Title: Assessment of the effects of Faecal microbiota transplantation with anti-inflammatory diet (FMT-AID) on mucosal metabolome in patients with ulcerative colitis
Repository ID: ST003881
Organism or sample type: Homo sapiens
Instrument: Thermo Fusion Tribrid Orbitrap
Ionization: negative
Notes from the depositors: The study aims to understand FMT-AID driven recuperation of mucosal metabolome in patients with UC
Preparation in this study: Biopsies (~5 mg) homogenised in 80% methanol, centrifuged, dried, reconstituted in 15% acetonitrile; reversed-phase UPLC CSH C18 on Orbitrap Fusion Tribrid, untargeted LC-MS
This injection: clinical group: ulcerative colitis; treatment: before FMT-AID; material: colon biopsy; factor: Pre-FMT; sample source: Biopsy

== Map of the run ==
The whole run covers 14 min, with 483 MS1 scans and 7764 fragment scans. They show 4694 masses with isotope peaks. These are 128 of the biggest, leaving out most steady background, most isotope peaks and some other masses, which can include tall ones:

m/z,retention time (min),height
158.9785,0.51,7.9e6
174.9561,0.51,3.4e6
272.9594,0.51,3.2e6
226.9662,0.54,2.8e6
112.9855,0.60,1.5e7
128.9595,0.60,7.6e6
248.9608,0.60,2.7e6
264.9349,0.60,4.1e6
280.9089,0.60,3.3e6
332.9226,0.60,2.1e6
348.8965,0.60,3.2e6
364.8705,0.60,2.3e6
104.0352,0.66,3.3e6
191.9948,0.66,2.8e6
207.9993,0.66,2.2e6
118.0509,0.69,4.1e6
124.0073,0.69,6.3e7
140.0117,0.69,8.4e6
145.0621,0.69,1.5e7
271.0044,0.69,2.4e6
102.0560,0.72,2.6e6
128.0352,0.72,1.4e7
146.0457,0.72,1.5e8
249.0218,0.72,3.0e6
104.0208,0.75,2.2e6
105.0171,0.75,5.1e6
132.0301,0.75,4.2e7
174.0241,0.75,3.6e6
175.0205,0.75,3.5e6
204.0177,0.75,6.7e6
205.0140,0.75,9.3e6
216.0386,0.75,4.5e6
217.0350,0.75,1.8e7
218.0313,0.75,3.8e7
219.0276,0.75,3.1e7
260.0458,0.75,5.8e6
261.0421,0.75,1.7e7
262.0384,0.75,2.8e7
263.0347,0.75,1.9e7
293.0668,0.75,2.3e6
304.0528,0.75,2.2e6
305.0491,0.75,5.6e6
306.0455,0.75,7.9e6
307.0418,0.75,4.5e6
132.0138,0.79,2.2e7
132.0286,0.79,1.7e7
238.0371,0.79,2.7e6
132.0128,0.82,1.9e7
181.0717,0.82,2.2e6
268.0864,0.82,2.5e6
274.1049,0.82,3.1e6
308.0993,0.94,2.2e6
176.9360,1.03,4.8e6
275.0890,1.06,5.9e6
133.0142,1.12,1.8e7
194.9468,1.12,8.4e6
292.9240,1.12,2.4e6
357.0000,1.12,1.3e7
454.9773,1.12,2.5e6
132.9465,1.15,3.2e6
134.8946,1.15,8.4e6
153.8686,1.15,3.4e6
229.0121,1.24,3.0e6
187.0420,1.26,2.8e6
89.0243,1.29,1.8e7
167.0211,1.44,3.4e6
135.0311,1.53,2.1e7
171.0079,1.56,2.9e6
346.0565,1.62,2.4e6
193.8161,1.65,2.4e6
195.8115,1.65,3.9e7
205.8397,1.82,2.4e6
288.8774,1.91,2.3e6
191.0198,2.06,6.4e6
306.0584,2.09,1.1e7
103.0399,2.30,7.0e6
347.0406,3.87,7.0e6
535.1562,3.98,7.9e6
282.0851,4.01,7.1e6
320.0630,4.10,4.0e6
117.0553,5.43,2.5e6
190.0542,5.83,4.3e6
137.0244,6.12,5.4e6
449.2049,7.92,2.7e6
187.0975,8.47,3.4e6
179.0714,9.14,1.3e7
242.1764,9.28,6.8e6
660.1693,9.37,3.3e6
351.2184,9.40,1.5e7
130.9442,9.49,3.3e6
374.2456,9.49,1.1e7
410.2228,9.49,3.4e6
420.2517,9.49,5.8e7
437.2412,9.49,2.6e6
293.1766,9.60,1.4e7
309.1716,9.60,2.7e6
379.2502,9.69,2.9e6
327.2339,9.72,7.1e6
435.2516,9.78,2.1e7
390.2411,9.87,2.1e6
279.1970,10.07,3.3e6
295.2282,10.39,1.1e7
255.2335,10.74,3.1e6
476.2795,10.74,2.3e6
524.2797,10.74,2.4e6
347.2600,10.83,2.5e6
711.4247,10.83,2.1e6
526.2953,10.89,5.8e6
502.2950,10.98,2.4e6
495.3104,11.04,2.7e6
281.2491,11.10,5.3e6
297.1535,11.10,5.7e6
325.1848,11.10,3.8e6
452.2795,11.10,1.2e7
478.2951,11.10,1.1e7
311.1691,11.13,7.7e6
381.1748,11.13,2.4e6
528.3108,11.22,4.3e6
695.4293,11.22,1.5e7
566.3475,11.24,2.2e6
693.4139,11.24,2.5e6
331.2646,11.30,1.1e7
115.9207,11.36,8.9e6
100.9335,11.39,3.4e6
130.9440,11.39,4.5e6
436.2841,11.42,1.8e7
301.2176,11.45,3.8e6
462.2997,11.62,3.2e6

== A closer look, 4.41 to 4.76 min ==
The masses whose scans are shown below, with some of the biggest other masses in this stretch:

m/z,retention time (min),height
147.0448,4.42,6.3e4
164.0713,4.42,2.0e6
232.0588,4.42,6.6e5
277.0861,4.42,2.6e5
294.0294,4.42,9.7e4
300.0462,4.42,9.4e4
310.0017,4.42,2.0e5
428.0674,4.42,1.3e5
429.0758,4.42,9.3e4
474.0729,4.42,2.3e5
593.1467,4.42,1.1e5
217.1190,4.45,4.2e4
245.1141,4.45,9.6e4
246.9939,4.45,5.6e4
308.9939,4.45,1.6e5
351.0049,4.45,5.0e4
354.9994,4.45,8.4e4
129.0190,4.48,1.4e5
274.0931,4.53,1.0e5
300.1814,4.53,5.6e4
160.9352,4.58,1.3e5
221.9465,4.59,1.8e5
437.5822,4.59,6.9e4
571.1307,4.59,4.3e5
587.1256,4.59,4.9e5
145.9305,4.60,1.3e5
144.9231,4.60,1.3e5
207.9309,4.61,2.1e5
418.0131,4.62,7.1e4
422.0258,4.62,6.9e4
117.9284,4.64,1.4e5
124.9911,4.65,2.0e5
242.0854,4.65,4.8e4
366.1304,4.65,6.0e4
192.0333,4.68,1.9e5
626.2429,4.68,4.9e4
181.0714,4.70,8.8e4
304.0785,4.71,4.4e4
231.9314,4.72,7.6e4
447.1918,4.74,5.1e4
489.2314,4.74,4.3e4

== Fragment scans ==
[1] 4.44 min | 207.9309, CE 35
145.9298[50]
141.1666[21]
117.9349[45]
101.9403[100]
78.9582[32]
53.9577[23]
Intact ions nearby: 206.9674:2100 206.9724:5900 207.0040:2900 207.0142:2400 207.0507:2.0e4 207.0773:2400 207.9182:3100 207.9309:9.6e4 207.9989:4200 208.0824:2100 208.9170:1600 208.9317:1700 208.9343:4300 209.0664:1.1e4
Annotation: Reads as inorganic or metal-containing ion. (p = 0.80)

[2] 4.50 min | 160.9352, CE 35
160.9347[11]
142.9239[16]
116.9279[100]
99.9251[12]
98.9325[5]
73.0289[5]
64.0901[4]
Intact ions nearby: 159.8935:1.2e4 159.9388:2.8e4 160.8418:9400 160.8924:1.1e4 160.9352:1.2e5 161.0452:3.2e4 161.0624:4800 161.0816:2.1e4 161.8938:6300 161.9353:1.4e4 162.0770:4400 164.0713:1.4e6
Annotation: Reads as inorganic or metal-containing ion. (p = 0.80)

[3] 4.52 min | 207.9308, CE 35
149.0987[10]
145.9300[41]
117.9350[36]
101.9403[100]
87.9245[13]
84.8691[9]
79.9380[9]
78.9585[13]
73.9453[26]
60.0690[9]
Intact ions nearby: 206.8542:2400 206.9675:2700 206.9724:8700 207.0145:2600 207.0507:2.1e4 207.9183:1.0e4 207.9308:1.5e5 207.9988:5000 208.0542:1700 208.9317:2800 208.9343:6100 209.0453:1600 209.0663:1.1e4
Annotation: Reads as inorganic or metal-containing ion. (p = 0.80)

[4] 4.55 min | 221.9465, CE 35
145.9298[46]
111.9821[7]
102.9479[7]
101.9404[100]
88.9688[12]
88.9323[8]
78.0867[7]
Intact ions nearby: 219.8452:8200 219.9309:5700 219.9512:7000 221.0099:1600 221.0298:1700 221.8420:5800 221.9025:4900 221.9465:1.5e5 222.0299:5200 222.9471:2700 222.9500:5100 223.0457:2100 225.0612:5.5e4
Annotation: Reads as inorganic or metal-containing ion. (p = 0.80)

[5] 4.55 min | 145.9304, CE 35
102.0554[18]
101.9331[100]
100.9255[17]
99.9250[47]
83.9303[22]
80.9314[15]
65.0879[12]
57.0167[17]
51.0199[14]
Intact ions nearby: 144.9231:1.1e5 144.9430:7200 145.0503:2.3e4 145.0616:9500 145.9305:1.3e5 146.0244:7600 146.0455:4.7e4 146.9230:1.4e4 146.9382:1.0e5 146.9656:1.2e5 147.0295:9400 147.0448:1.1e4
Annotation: Reads as inorganic or metal-containing ion. (p = 0.80)

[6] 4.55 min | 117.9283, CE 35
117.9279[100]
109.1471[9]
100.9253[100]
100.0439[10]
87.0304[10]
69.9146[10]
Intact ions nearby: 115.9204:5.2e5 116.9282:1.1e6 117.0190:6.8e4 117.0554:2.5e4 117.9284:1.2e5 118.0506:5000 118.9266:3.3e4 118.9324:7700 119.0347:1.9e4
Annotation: Reads as inorganic or metal-containing ion. This scan alone may not settle the call. (p = 0.78)

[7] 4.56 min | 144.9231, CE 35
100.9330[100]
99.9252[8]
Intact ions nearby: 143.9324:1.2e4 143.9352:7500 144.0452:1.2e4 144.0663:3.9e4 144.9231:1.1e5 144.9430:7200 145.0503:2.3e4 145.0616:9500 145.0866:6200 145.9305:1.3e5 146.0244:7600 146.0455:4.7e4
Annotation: Reads as inorganic or metal-containing ion. (p = 0.80)

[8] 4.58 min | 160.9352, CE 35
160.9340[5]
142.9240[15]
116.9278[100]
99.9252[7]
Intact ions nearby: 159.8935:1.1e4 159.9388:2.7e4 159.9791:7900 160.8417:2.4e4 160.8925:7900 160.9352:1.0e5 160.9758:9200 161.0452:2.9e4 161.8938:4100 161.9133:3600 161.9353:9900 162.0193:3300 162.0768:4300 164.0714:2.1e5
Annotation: Reads as inorganic or metal-containing ion. (p = 0.80)

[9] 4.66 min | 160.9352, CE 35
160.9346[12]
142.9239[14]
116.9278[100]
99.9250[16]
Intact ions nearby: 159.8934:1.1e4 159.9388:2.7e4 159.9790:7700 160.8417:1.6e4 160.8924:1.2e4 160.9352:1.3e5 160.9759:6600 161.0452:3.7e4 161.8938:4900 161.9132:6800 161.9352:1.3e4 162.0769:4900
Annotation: Reads as inorganic or metal-containing ion. (p = 0.80)

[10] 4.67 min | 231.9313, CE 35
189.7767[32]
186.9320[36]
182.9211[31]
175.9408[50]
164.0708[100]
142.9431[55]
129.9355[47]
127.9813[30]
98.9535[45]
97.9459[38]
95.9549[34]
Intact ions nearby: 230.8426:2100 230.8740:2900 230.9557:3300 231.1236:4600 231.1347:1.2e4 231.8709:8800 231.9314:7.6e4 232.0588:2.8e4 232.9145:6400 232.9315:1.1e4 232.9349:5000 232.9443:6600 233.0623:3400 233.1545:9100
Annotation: Reads as inorganic or metal-containing ion. (p = 0.65)

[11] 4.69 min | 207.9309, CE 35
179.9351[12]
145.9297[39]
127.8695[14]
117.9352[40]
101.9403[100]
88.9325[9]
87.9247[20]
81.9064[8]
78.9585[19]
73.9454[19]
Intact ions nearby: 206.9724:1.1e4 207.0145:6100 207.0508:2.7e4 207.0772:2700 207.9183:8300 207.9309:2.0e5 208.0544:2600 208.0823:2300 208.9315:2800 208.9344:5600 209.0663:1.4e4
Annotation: Reads as inorganic or metal-containing ion. (p = 0.80)

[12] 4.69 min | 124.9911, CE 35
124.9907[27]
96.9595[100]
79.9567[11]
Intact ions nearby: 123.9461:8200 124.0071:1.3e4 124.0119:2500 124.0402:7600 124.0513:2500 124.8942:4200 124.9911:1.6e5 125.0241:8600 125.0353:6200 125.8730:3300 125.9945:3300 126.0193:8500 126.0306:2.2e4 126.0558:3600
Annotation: [M-H]- of C2H6O4S, probably Isethionic acid, O=S(=O)(O)CCO. (p = 0.71).
Candidates for C2H6O4S [M-H]-, with the chance of each: Isethionic acid, O=S(=O)(O)CCO, p=71% | not listed, p=29%
Assigned peaks: 96.9595 HO4S- loss of C2H4 | 124.9907 C2H5O4S- (precursor)

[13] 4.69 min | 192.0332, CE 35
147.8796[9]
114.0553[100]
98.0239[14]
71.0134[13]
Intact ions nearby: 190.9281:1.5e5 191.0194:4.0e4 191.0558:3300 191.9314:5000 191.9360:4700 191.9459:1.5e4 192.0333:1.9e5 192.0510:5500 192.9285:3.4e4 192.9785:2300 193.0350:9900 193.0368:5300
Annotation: Likely formula C6H11NO4S ([M-H]-, ion C6H10NO4S-). (p = 0.72). Class: Carboxylic acids and derivatives.
Assigned peaks: 71.0134 C3H3O2- | 98.0239 C4H4NO2- loss of C2H6O2S | 114.0553 C5H8NO2- loss of CH2O2S

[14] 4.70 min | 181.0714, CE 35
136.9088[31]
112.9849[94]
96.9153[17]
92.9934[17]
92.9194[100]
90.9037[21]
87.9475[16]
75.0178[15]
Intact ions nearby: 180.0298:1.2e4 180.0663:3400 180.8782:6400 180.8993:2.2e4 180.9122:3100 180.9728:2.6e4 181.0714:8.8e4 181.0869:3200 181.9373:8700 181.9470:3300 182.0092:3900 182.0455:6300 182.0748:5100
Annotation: Tentative composition C6H13O6-. This scan alone may not settle the call. Much of the strong signal is not assigned to this ion.

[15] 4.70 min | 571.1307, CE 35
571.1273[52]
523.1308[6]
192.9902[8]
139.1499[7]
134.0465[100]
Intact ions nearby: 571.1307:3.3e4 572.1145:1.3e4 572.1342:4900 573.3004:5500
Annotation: Tentative composition C19H24N8O11P-. (p = 0.64).
Assigned peaks: 134.0465 C5H4N5- | 571.1273 C19H24N8O11P- (precursor)

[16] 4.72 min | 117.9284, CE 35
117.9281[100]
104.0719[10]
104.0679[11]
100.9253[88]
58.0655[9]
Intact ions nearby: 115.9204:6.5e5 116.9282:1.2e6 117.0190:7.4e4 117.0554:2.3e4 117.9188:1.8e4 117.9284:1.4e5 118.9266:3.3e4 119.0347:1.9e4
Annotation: Reads as inorganic or metal-containing ion. This scan alone may not settle the call. (p = 0.78)

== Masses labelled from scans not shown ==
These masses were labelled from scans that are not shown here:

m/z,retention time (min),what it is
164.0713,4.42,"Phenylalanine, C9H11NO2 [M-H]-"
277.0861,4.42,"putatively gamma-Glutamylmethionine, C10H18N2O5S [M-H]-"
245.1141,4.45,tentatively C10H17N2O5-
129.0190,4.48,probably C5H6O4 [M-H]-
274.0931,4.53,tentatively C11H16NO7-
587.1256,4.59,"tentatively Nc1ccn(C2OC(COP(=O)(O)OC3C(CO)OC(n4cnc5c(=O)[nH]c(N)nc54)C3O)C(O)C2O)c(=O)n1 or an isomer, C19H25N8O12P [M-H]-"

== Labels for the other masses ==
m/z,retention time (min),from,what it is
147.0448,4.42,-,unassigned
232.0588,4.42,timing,probably [M-H+HCOONa]- of the molecule that gives 164.0713 (Phenylalanine)
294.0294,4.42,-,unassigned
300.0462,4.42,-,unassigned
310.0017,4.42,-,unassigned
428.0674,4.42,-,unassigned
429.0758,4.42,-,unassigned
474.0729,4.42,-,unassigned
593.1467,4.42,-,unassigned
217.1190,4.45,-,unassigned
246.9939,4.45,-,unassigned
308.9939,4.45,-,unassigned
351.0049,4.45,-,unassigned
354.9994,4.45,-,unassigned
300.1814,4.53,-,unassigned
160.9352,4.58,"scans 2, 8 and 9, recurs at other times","probably an inorganic or metal-containing ion (perhaps background, or a peak's tail)"
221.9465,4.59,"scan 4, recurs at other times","probably an inorganic or metal-containing ion (perhaps background, or a peak's tail)"
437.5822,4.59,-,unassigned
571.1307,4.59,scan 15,tentatively C19H24N8O11P-
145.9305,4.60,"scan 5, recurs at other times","probably an inorganic or metal-containing ion (perhaps background, or a peak's tail)"
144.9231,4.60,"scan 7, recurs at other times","probably an inorganic or metal-containing ion (perhaps background, or a peak's tail)"
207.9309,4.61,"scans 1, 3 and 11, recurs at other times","probably an inorganic or metal-containing ion (perhaps background, or a peak's tail)"
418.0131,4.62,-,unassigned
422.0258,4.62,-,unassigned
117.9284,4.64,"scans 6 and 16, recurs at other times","probably an inorganic or metal-containing ion (perhaps background, or a peak's tail)"
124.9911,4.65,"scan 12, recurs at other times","likely Isethionic acid, C2H6O4S [M-H]- (perhaps background, or a peak's tail)"
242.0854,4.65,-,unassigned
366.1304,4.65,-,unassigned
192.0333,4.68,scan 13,probably C6H11NO4S [M-H]-
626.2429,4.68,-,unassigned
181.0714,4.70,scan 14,tentatively C6H13O6- (the spectrum may be mixed)
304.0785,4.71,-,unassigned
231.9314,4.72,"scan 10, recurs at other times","probably an inorganic or metal-containing ion (perhaps background, or a peak's tail)"
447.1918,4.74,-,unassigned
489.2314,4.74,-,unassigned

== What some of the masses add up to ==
- At 4.42 min, 2 masses probably come from one molecule, Phenylalanine (C9H11NO2): 164.0713 [M-H]- and 232.0588 [M-H+HCOONa]-.